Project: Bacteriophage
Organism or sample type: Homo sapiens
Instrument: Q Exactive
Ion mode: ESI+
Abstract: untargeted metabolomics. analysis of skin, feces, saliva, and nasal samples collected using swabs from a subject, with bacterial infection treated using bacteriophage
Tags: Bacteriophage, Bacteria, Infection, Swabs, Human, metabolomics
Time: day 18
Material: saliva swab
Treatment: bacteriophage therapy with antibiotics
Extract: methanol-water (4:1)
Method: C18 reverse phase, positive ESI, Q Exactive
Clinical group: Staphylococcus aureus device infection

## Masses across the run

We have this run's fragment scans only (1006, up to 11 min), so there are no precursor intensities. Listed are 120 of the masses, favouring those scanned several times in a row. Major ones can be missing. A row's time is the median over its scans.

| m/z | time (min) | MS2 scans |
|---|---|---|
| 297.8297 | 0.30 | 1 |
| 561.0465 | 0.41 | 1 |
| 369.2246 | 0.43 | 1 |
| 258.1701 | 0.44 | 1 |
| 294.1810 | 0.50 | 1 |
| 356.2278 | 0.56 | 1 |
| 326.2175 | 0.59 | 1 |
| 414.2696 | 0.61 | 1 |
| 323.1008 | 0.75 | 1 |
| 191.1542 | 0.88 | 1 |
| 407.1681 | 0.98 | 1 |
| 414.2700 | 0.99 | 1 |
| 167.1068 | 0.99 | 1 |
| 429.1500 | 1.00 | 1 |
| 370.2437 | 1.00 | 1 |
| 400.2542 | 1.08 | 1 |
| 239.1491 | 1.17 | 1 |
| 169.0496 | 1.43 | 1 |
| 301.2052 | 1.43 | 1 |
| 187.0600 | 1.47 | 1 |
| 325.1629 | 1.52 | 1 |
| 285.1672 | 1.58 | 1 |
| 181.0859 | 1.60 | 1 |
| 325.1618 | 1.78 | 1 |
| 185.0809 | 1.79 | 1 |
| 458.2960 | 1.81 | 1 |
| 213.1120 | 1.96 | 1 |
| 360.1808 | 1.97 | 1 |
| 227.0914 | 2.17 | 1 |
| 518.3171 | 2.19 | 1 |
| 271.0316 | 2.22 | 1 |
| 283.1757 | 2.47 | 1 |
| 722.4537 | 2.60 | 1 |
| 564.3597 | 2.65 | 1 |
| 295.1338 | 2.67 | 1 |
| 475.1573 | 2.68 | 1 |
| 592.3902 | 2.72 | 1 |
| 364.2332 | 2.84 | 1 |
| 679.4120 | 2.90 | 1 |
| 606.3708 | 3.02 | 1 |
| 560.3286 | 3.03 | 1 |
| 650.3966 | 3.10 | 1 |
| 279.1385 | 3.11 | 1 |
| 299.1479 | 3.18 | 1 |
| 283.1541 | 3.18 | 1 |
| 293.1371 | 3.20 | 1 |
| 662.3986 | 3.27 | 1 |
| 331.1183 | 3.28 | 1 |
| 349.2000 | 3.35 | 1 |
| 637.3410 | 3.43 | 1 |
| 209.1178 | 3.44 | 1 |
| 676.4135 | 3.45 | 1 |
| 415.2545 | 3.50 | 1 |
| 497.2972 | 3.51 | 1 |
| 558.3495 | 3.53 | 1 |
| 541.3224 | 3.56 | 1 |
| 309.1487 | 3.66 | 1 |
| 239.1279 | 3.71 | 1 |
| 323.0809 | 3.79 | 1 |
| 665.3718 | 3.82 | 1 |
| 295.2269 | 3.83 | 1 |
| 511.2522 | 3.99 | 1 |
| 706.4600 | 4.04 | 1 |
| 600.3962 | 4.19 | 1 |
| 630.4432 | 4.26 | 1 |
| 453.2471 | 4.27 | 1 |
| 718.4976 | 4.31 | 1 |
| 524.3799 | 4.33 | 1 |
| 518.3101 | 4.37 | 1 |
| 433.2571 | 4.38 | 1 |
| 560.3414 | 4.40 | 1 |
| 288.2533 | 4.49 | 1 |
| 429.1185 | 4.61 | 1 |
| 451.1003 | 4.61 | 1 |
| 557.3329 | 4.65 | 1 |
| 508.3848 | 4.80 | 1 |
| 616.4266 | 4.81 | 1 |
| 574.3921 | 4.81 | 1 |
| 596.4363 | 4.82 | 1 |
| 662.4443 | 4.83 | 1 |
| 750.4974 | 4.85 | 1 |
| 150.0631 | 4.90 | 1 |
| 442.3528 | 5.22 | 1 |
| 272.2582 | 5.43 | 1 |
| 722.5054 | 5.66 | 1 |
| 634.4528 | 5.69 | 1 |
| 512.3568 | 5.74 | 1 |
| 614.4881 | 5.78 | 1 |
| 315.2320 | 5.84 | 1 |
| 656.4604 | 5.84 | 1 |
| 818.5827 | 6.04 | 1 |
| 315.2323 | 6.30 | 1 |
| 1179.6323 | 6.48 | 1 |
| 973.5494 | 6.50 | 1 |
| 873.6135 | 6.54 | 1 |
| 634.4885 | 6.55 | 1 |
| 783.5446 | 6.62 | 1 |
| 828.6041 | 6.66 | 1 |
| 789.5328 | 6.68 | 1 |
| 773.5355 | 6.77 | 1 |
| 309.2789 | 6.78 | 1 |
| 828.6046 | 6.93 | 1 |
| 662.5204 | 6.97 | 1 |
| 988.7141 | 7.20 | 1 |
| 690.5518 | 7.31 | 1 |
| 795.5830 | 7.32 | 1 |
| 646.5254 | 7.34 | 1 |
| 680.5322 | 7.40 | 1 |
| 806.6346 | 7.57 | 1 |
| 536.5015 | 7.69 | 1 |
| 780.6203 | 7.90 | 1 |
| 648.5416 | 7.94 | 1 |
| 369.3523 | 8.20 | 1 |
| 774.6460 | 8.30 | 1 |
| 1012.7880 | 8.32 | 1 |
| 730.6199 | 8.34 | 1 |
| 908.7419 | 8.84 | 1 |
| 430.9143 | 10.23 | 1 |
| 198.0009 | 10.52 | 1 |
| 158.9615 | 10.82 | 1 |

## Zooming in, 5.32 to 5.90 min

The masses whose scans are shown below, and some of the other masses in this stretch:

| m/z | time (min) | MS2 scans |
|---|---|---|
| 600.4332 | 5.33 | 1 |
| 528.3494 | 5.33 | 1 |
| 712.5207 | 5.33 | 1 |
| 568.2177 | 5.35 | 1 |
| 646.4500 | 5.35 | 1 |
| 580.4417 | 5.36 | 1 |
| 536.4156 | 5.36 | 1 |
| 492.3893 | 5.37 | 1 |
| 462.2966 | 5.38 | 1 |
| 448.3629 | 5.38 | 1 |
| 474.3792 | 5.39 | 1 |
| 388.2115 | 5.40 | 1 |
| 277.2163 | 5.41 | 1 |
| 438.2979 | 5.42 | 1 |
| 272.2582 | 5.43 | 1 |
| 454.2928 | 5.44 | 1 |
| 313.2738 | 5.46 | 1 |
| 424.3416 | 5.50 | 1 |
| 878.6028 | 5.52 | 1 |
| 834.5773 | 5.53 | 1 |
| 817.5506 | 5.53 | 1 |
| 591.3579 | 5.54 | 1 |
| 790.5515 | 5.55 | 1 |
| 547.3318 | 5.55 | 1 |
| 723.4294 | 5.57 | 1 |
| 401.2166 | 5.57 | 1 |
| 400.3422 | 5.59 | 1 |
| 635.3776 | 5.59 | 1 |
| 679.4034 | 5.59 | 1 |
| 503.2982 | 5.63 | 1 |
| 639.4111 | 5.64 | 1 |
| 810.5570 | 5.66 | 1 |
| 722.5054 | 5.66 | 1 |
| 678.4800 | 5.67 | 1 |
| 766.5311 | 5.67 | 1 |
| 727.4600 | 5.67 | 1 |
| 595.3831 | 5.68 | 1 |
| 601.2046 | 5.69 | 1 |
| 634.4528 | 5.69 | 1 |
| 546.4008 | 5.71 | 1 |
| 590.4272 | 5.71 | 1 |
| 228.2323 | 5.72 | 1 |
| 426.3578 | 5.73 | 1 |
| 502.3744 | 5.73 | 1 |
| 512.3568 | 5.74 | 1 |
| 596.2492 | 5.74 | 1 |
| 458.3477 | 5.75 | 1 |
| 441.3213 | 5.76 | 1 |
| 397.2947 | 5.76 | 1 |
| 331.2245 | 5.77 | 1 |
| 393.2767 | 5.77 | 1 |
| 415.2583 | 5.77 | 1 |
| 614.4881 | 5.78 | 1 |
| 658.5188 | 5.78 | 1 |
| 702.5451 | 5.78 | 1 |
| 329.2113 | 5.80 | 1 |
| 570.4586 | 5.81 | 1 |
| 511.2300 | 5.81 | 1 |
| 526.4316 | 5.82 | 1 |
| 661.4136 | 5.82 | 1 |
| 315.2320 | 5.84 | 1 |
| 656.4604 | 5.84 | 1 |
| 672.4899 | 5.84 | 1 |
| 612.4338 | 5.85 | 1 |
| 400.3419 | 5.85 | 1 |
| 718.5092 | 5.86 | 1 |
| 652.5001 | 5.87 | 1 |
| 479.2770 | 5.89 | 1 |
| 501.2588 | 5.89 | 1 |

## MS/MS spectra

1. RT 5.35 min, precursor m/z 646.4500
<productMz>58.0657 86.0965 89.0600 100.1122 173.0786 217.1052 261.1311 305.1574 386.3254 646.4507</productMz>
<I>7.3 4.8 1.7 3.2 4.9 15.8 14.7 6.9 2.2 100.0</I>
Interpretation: Low-mass fragments fit 100.1122 C6H14N+, 89.0600 C4H9O2+, 86.0965 C5H12N+, 58.0657 C3H8N+.

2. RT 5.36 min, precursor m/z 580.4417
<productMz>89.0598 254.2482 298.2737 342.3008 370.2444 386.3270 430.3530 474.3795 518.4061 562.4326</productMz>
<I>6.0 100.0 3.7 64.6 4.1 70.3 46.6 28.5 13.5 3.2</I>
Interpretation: Tentative composition C30H62NO9+. Another ion of the same compound would help confirm this.
Annotated peaks: 89.0598 C4H9O2+ | 254.2482 C16H32NO+ | 342.3008 C20H40NO3+ | 370.2444 C16H36NO8+ | 386.3270 C22H44NO4+ | 430.3530 C24H48NO5+ | 474.3795 C26H52NO6+ | 518.4061 C28H56NO7+ (loss of C2H6O2)

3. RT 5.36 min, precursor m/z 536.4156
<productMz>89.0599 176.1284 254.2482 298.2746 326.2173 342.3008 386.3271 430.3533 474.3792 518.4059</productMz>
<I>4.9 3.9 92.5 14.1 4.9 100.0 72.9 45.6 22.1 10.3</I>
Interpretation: Formula only (level 4): C28H57NO8, [M+H]+.
Annotated peaks: 254.2482 C16H32NO+ | 298.2746 C18H36NO2+ | 326.2173 C14H32NO7+ | 342.3008 C20H40NO3+ | 386.3271 C22H44NO4+ | 430.3533 C24H48NO5+ | 474.3792 C26H52NO6+ (loss of C2H6O2) | 518.4059 C28H56NO7+ (loss of H2O)

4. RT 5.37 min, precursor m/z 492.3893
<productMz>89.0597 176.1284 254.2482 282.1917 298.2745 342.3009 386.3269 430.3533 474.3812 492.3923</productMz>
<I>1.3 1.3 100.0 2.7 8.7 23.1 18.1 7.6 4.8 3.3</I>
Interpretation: Ion C26H54NO7+, likely [M+H]+ of C26H53NO7; structure open. Class: Fatty Acyls.
Annotated peaks: 254.2482 C16H32NO+ | 298.2745 C18H36NO2+ | 342.3009 C20H40NO3+ | 386.3269 C22H44NO4+ | 430.3533 C24H48NO5+ (loss of C2H6O2) | 474.3812 C26H52NO6+ (loss of H2O) | 492.3923 C26H54NO7+ (precursor)
Ranked candidates for C26H53NO7 [M+H]+: CCCCCCCCCCCCCC(=O)N(CCOCCOCCO)CCOCCOCCO (in silico), p=0.10 | CCCCCCCCCCCCCC(=O)NCCOCCOCCOCCOCCOCCO (in silico), p=0.07 | none of these, p=0.83

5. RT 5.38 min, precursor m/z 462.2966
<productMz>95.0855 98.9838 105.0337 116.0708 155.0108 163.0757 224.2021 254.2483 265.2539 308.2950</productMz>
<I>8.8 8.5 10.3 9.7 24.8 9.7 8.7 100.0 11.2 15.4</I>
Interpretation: Low-mass fragments fit 116.0708 C5H10NO2+, 95.0855 C7H11+. Tentative formulas, best first: C23H45NO6P+, score 0.09.

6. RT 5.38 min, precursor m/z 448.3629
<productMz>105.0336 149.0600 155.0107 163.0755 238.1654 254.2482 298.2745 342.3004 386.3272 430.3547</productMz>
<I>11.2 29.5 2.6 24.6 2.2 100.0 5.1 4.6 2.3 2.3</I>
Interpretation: Tentative composition C24H50NO6+.
Annotated peaks: 105.0336 C7H5O+ | 149.0600 C9H9O2+ | 163.0755 C10H11O2+ | 254.2482 C16H32NO+ | 298.2745 C18H36NO2+ | 342.3004 C20H40NO3+

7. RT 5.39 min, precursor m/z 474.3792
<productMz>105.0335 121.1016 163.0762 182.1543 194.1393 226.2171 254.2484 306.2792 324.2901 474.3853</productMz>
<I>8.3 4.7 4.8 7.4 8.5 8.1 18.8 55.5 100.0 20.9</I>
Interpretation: Ion formula C26H52NO6+; adduct and structure open. Another ion of the same compound would help confirm this.
Annotated peaks: 105.0335 C7H5O+ | 121.1016 C9H13+ | 163.0762 C10H11O2+ | 182.1543 C11H20NO+ | 194.1393 C8H20NO4+ | 226.2171 C14H28NO+ | 254.2484 C16H32NO+ | 324.2901 C20H38NO2+

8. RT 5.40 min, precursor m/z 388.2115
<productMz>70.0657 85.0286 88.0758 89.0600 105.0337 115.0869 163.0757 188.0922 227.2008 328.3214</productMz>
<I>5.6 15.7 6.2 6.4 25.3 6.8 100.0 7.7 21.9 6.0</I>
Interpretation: Tentative composition C22H30NO5+.
Annotated peaks: 70.0657 C4H8N+ | 85.0286 C4H5O2+ | 88.0758 C4H10NO+ | 105.0337 C7H5O+ | 163.0757 C10H11O2+ | 188.0922 C8H14NO4+

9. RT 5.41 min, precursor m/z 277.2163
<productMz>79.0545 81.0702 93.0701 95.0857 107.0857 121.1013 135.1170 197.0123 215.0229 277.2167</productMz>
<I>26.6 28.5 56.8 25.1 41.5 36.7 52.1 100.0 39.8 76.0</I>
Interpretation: Ion formula C18H29O2+; adduct and structure open.
Annotated peaks: 79.0545 C6H7+ | 81.0702 C6H9+ | 93.0701 C7H9+ | 95.0857 C7H11+ | 107.0857 C8H11+ | 121.1013 C9H13+ | 135.1170 C10H15+ | 277.2167 C18H29O2+ (precursor)

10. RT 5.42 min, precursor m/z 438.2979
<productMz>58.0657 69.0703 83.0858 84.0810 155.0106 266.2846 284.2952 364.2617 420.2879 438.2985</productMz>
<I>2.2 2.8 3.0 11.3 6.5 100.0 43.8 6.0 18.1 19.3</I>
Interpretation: LPE O-16:1, C21H44NO6P, [M+H]+ (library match). (ether lysophosphatidylethanolamine).
Annotated peaks: 83.0858 C6H11+ | 84.0810 C5H10N+ | 155.0106 C3H8O5P+ | 266.2846 C18H36N+ | 284.2952 C18H38NO+ | 364.2617 C18H39NO4P+ (loss of C3H6O2) | 420.2879 C21H43NO5P+ (loss of H2O) | 438.2985 C21H45NO6P+ (precursor)

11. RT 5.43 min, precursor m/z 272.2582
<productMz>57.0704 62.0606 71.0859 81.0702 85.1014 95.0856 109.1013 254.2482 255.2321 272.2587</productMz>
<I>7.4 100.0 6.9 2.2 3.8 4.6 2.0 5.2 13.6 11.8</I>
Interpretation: Level 2: Myristoyl Ethanolamide | C16H33NO2 | [M+H]+ | CCCCCCCCCCCCCC(=O)NCCO Shorthand NAE 14:0. Chain, branch and double-bond positions are not determined. (Organic nitrogen compounds > Organonitrogen compounds).
Annotated peaks: 57.0704 C4H9+ | 62.0606 C2H8NO+ | 71.0859 C5H11+ | 81.0702 C6H9+ | 85.1014 C6H13+ | 95.0856 C7H11+ | 254.2482 C16H32NO+ (loss of H2O) | 272.2587 C16H34NO2+ (precursor)

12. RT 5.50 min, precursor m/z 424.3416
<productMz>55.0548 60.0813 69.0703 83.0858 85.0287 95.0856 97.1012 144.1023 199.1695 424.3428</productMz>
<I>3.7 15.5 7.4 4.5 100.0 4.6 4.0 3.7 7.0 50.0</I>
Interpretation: Ion formula C25H46NO4+; adduct and structure open. Class: Fatty Acyls.
Annotated peaks: 60.0813 C3H10N+ | 69.0703 C5H9+ | 83.0858 C6H11+ | 85.0287 C4H5O2+ | 95.0856 C7H11+ | 199.1695 C12H23O2+ | 424.3428 C25H46NO4+ (precursor)

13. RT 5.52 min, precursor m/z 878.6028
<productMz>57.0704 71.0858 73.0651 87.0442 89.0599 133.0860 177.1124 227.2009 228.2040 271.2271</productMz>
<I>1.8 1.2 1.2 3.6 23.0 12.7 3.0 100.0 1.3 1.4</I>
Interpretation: [M+NH4]+ of C42H84O17; probably CCCCCCCCCCCC(=O)OCCOCCOCCOCCOCCOCCOCCOCCOCCOCCOCCOCCOCCOCCOCCO or a near isomer.
Annotated peaks: 89.0599 C4H9O2+ | 133.0860 C6H13O3+ | 227.2009 C14H27O2+

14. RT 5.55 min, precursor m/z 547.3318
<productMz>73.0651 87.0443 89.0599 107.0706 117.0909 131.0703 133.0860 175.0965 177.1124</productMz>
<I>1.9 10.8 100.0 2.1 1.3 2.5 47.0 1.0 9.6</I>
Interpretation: [M+H]+ of C24H50O13; probably dodecaethylene glycol, OCCOCCOCCOCCOCCOCCOCCOCCOCCOCCOCCOCCO or a near isomer. Class: Organooxygen compounds.
Annotated peaks: 87.0443 C4H7O2+ | 89.0599 C4H9O2+ | 133.0860 C6H13O3+ | 177.1124 C8H17O4+
Ranked candidates for C24H50O13 [M+H]+: dodecaethylene glycol, OCCOCCOCCOCCOCCOCCOCCOCCOCCOCCOCCOCCO, p=0.42 | none of these, p=0.58

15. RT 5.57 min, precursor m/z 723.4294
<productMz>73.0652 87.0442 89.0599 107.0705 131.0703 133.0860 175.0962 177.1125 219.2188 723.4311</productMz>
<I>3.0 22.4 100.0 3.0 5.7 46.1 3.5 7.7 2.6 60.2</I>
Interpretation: Low-mass fragments fit 133.0860 C6H13O3+, 131.0703 C6H11O3+, 89.0599 C4H9O2+, 87.0442 C4H7O2+.

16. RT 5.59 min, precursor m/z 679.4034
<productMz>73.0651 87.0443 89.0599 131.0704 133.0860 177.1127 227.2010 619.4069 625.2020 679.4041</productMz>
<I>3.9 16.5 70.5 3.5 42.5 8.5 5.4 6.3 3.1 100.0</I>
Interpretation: Low-mass fragments fit 133.0860 C6H13O3+, 89.0599 C4H9O2+, 87.0443 C4H7O2+, 73.0651 C4H9O+.

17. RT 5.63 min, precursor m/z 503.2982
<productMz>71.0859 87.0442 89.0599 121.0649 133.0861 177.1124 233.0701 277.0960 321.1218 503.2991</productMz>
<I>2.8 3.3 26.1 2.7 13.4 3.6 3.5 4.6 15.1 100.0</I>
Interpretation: Low-mass fragments fit 133.0861 C6H13O3+, 121.0649 C8H9O+, 89.0599 C4H9O2+, 87.0442 C4H7O2+, 71.0859 C5H11+.

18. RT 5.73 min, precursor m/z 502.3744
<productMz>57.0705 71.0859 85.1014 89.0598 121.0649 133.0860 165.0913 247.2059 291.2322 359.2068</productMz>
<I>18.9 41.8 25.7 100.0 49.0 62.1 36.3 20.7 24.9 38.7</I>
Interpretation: Ion formula C27H52NO7+; adduct and structure open.
Annotated peaks: 57.0705 C4H9+ | 71.0859 C5H11+ | 85.1014 C6H13+ | 121.0649 C8H9O+ | 165.0913 C10H13O2+ | 247.2059 C17H27O+ | 359.2068 C18H31O7+

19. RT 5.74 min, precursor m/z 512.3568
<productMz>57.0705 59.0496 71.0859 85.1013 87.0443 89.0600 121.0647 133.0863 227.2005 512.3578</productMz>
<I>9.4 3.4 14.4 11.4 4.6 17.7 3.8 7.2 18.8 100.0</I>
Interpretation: Low-mass fragments fit 133.0863 C6H13O3+, 121.0647 C8H9O+, 89.0600 C4H9O2+, 87.0443 C4H7O2+, 85.1013 C6H13+, 71.0859 C5H11+, 59.0496 C3H7O+, 57.0705 C4H9+. Tentative formulas, best first: C28H50NO7+, score 0.31.

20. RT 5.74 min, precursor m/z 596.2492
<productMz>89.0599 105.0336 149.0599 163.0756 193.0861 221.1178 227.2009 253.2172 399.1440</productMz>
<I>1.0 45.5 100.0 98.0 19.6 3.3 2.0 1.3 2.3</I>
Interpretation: Ion C32H38NO10+, likely [M+NH4]+ of C32H34O10; structure open.
Annotated peaks: 105.0336 C7H5O+ | 149.0599 C9H9O2+ | 163.0756 C10H11O2+ | 193.0861 C11H13O3+

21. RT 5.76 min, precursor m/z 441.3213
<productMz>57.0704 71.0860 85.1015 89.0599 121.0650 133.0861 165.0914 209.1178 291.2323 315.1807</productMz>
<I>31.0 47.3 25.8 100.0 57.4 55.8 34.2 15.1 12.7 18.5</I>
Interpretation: Ion formula C25H45O6+; adduct and structure open.
Annotated peaks: 57.0704 C4H9+ | 71.0860 C5H11+ | 85.1015 C6H13+ | 121.0650 C8H9O+ | 165.0914 C10H13O2+ | 209.1178 C12H17O3+ | 291.2323 C19H31O2+ | 315.1807 C16H27O6+

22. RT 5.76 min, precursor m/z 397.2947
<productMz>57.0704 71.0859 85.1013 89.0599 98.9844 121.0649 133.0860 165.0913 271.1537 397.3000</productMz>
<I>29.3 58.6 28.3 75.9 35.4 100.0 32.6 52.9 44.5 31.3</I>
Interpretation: Ion C23H41O5+, likely [M+H]+ of C23H40O5; structure open.
Annotated peaks: 57.0704 C4H9+ | 71.0859 C5H11+ | 85.1013 C6H13+ | 121.0649 C8H9O+ | 165.0913 C10H13O2+ | 271.1537 C14H23O5+ | 397.3000 C23H41O5+ (precursor)
Ranked candidates for C23H40O5 [M+H]+: CCCCCCC(C)(C)c1ccc(OCCOCCOCCOCCO)cc1, p=0.17 | nonoxynol 4, CCCCCCCCCc1ccc(OCCOCCOCCOCCO)cc1, p=0.15 | none of these, p=0.68

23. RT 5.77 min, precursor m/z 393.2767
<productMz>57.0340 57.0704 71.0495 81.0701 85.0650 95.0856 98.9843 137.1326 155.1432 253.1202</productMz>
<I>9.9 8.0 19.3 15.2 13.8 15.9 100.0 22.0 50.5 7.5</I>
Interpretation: Low-mass fragments fit 155.1432 C10H19O+, 137.1326 C10H17+, 95.0856 C7H11+, 85.0650 C5H9O+, 81.0701 C6H9+, 71.0495 C4H7O+, 57.0704 C4H9+, 57.0340 C3H5O+. Tentative formulas, best first: C20H42O5P+, score 0.18.

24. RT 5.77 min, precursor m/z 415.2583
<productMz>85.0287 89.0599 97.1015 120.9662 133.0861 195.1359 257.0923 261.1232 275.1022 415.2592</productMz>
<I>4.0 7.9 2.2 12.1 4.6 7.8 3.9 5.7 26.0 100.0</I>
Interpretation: Low-mass fragments fit 133.0861 C6H13O3+, 97.1015 C7H13+, 89.0599 C4H9O2+, 85.0287 C4H5O2+.

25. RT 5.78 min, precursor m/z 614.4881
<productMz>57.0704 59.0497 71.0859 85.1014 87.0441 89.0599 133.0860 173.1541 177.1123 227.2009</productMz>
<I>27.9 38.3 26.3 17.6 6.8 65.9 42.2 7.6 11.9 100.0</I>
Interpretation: Low-mass fragments fit 173.1541 C10H21O2+, 133.0860 C6H13O3+, 89.0599 C4H9O2+, 87.0441 C4H7O2+, 85.1014 C6H13+, 71.0859 C5H11+, 59.0497 C3H7O+, 57.0704 C4H9+.

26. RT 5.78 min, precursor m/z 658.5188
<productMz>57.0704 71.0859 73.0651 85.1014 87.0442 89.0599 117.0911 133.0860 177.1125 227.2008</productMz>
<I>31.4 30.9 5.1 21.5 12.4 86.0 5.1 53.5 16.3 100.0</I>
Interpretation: Low-mass fragments fit 133.0860 C6H13O3+, 117.0911 C6H13O2+, 89.0599 C4H9O2+, 87.0442 C4H7O2+, 85.1014 C6H13+, 73.0651 C4H9O+, 71.0859 C5H11+, 57.0704 C4H9+.

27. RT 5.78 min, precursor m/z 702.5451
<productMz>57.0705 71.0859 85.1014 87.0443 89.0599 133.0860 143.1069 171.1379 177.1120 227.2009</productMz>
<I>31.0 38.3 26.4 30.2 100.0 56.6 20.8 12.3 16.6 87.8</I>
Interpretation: Low-mass fragments fit 171.1379 C10H19O2+, 143.1069 C8H15O2+, 133.0860 C6H13O3+, 89.0599 C4H9O2+, 87.0443 C4H7O2+, 85.1014 C6H13+, 71.0859 C5H11+, 57.0705 C4H9+.

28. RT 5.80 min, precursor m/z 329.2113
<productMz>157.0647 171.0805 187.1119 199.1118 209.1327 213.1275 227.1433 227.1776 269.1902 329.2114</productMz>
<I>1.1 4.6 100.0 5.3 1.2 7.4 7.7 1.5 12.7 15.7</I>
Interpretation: Ion formula C21H29O3+; adduct and structure open. Class: Prenol lipids.
Annotated peaks: 171.0805 C12H11O+ | 187.1119 C13H15O+ | 199.1118 C14H15O+ | 213.1275 C15H17O+ | 227.1433 C16H19O+ | 269.1902 C19H25O+ (loss of C2H4O2) | 329.2114 C21H29O3+ (precursor)

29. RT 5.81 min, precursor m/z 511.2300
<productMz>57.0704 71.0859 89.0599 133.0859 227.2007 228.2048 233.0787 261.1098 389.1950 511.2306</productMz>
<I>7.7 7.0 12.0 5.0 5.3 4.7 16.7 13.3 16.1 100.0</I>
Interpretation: Tentative composition C27H36NaO8+.
Annotated peaks: 57.0704 C4H9+ | 71.0859 C5H11+ | 227.2007 C14H27O2+ | 233.0787 C11H14NaO4+ | 261.1098 C13H18NaO4+ | 511.2306 C27H36NaO8+ (precursor)

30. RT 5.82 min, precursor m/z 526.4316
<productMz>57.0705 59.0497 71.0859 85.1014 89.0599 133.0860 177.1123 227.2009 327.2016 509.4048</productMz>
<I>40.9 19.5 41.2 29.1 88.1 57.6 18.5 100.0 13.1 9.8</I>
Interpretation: Ion C27H60NO8+, likely [M+NH4]+ of C27H56O8; structure open. Class: Organooxygen compounds.
Annotated peaks: 57.0705 C4H9+ | 59.0497 C3H7O+ | 71.0859 C5H11+ | 85.1014 C6H13+ | 227.2009 C14H27O2+ | 327.2016 C14H31O8+ | 509.4048 C27H57O8+ (loss of NH3)
Ranked candidates for C27H56O8 [M+NH4]+: CCCCCCCCCCCCCOCCOCCOCCOCCOCCOCCOCCO, p=0.45 | CC(C)CCCCCCCCCCOCCOCCOCCOCCOCCOCCOCCO, p=0.08 | CCCCCCCCCCCOCCOCCOCCOCCOCCOCCOCCOCC (in silico), p=0.04 | CCCCCCCCCCCCOCC(C)OCCOCCOCCOCCOCCOCCO, p=0.03 | none of these, p=0.40

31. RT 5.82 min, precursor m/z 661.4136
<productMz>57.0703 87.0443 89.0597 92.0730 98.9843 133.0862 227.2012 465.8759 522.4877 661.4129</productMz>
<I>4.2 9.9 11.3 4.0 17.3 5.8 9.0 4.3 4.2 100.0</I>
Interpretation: Low-mass fragments fit 133.0862 C6H13O3+, 89.0597 C4H9O2+, 87.0443 C4H7O2+, 57.0703 C4H9+.

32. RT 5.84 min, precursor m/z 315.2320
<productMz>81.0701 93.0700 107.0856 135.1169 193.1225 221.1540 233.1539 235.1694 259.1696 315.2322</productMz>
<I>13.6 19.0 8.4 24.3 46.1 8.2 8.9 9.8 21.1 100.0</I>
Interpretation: Ion C21H31O2+, likely [M+H]+ of C21H30O2; structure open.
Annotated peaks: 81.0701 C6H9+ | 93.0700 C7H9+ | 107.0856 C8H11+ | 135.1169 C10H15+ | 193.1225 C12H17O2+ | 221.1540 C14H21O2+ (loss of C7H10) | 233.1539 C15H21O2+ (loss of C6H10) | 235.1694 C15H23O2+ (loss of C6H8) | 259.1696 C17H23O2+ (loss of C4H8) | 315.2322 C21H31O2+ (precursor)
Ranked candidates for C21H30O2 [M+H]+: delta9-Tetrahydrocannabinol, CCCCCc1cc(O)c2c(c1)OC(C)(C)C1CCC(C)=CC21, p=0.21 | Cannabidiol, C=C(C)C1CCC(C)=CC1c1c(O)cc(CCCCC)cc1O, p=0.19 | Isotetrahydrocannabinol, C=C(C)C1CCC2(C)CC1c1c(O)cc(CCCCC)cc1O2, p=0.04 | C=C(C)C1CCC=C(C)C1c1c(O)cc(CCCCC)cc1O, p=0.04 | CC=CC1CCC(C)=CC1c1c(O)cc(CCCCC)cc1O, p=0.04 | none of these, p=0.48

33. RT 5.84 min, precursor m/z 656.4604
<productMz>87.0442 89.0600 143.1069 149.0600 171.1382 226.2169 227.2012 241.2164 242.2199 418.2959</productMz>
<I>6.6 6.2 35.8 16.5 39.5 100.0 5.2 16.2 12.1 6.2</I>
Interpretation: Low-mass fragments fit 171.1382 C10H19O2+, 143.1069 C8H15O2+, 89.0600 C4H9O2+, 87.0442 C4H7O2+.

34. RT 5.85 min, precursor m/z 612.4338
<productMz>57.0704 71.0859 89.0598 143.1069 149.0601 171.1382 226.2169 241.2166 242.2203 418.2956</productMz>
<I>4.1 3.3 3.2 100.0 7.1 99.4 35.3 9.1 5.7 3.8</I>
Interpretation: Ion formula C30H62NO11+; adduct and structure open. Class: Fatty Acyls.
Annotated peaks: 57.0704 C4H9+ | 143.1069 C8H15O2+ | 149.0601 C9H9O2+ | 171.1382 C10H19O2+ | 226.2169 C14H28NO+ | 241.2166 C15H29O2+

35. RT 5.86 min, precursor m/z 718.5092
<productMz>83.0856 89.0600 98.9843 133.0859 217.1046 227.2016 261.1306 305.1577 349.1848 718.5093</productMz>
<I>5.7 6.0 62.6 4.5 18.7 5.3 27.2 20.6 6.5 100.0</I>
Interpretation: Low-mass fragments fit 133.0859 C6H13O3+, 89.0600 C4H9O2+, 83.0856 C6H11+.

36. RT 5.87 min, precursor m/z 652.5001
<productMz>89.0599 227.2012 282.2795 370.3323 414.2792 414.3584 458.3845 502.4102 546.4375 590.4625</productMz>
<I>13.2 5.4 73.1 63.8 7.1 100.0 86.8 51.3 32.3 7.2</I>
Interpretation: Tentative formulas, best first: C34H70NO10+, score 0.69. Top candidate: [M+NH4]+ of C34H66O10. Assuming C34H70NO10+: assigned ions: 590.4625 C32H64NO8+, 546.4375 C30H60NO7+, 502.4102 C28H56NO6+, 458.3845 C26H52NO5+, 414.3584 C24H48NO4+, 370.3323 C22H44NO3+, 282.2795 C18H36NO+, 227.2012 C14H27O2+.

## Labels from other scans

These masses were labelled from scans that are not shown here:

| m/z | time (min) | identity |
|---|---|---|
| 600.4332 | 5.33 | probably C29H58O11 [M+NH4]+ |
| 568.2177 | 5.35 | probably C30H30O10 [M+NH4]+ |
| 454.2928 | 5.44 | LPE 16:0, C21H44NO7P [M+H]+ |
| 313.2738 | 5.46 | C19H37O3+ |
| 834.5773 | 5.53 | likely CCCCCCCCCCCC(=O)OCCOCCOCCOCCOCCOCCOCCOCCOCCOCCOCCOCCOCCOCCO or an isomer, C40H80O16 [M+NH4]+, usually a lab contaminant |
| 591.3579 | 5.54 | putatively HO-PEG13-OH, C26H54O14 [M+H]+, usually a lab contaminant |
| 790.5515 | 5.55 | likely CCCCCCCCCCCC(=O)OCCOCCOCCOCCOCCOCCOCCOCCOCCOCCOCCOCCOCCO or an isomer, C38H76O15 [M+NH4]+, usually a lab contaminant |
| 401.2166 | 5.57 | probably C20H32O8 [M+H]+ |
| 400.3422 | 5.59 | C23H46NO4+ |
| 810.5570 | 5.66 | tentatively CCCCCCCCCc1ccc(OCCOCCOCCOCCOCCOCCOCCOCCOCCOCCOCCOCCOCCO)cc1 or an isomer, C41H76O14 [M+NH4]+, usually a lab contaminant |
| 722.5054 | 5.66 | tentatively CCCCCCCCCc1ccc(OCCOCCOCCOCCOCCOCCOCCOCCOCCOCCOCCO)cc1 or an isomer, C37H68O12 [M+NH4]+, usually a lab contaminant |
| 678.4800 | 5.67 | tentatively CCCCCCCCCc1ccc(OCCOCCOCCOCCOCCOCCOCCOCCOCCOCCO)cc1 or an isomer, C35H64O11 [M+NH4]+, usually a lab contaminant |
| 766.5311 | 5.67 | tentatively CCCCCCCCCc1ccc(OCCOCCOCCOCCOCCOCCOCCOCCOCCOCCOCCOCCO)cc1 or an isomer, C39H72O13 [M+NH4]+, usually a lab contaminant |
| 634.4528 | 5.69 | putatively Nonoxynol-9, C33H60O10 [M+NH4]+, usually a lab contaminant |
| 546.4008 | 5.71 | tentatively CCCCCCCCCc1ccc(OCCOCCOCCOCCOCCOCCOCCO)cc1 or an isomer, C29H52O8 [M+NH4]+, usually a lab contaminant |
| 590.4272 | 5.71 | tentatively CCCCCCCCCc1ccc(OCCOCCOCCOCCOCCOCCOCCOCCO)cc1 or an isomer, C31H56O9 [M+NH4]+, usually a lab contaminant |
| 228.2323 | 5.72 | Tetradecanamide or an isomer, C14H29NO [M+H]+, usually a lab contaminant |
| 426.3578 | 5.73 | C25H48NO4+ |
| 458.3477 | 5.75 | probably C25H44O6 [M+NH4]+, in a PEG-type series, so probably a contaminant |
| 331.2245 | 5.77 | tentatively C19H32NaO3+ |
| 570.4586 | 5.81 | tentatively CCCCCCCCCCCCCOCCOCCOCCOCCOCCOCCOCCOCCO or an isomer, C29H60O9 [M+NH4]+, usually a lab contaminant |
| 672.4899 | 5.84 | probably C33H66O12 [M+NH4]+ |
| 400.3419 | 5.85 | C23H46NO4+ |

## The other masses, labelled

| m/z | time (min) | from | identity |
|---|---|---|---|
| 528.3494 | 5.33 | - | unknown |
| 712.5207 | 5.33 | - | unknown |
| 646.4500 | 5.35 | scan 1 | unknown |
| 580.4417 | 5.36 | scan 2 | tentatively C30H62NO9+ |
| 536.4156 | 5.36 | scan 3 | probably C28H57NO8 [M+H]+ |
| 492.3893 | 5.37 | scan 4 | probably C26H53NO7 [M+H]+ |
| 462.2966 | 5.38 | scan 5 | unknown |
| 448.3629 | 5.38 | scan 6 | tentatively C24H50NO6+ |
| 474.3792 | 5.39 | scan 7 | probably C26H52NO6+ |
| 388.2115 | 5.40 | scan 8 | tentatively C22H30NO5+ |
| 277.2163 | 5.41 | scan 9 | C18H29O2+ |
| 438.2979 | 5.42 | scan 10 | putatively LPE O-16:1, C21H44NO6P [M+H]+ |
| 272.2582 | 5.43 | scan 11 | putatively Myristoyl Ethanolamide or an isomer, C16H33NO2 [M+H]+ |
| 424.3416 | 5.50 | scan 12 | C25H46NO4+ |
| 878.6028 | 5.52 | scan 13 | likely CCCCCCCCCCCC(=O)OCCOCCOCCOCCOCCOCCOCCOCCOCCOCCOCCOCCOCCOCCOCCO or an isomer, C42H84O17 [M+NH4]+, usually a lab contaminant |
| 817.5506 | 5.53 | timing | probably [M+H]+ of the molecule that gives 834.5773 (C40H80O16), usually a lab contaminant |
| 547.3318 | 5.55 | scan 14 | likely dodecaethylene glycol or an isomer, C24H50O13 [M+H]+, usually a lab contaminant |
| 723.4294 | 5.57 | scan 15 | unknown |
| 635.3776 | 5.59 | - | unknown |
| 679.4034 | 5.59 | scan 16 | unknown |
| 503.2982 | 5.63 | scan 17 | unknown |
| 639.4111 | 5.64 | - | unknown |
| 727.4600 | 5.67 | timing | probably [M+Na]+ of the molecule that gives 722.5054 (C37H68O12), usually a lab contaminant |
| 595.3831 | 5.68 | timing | probably [M+Na]+ of the molecule that gives 590.4272 (tentatively CCCCCCCCCc1ccc(OCCOCCOCCOCCOCCOCCOCCOCCO)cc1 or an isomer), usually a lab contaminant |
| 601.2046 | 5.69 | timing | probably [M+Na]+ of the molecule that gives 596.2492 (C32H34O10) |
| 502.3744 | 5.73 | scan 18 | C27H52NO7+, in a PEG-type series, so probably a contaminant |
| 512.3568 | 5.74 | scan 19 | unknown |
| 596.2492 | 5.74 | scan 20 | probably C32H34O10 [M+NH4]+ |
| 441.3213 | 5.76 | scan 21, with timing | probably [M+H]+ of the molecule that gives 458.3477 (C25H44O6), in a PEG-type series, so probably a contaminant |
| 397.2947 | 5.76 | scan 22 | probably C23H40O5 [M+H]+ |
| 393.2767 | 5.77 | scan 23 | unknown |
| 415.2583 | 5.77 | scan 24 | unknown |
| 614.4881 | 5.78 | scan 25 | unknown |
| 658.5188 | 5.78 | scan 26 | unknown |
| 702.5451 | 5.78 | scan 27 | unknown |
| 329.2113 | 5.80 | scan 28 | C21H29O3+ |
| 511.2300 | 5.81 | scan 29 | tentatively C27H36NaO8+ |
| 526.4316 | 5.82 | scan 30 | probably C27H56O8 [M+NH4]+ |
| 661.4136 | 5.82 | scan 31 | unknown |
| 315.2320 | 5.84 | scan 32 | probably C21H30O2 [M+H]+ |
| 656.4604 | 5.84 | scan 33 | unknown |
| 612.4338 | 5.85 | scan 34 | C30H62NO11+ |
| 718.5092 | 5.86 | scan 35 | unknown |
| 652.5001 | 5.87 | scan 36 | unknown |
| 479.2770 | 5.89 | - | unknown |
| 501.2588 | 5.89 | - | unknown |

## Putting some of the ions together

- At 5.53 min, 2 masses probably come from one molecule, likely CCCCCCCCCCCC(=O)OCCOCCOCCOCCOCCOCCOCCOCCOCCOCCOCCOCCOCCOCCO or an isomer (C40H80O16), usually a lab contaminant: 834.5773 [M+NH4]+ and 817.5506 [M+H]+.
- At 5.66 min, 2 masses probably come from one molecule, tentatively CCCCCCCCCc1ccc(OCCOCCOCCOCCOCCOCCOCCOCCOCCOCCOCCO)cc1 or an isomer (C37H68O12), usually a lab contaminant: 722.5054 [M+NH4]+ and 727.4600 [M+Na]+.
- At 5.71 min, 2 masses probably come from one molecule, tentatively CCCCCCCCCc1ccc(OCCOCCOCCOCCOCCOCCOCCOCCO)cc1 or an isomer (C31H56O9), usually a lab contaminant: 590.4272 [M+NH4]+ and 595.3831 [M+Na]+.
- At 5.74 min, 2 masses probably come from one molecule, C32H34O10: 596.2492 [M+NH4]+ and 601.2046 [M+Na]+.
- At 5.75 min, 2 masses probably come from one molecule, C25H44O6, in a PEG-type series, so probably a contaminant: 458.3477 [M+NH4]+ and 441.3213 [M+H]+.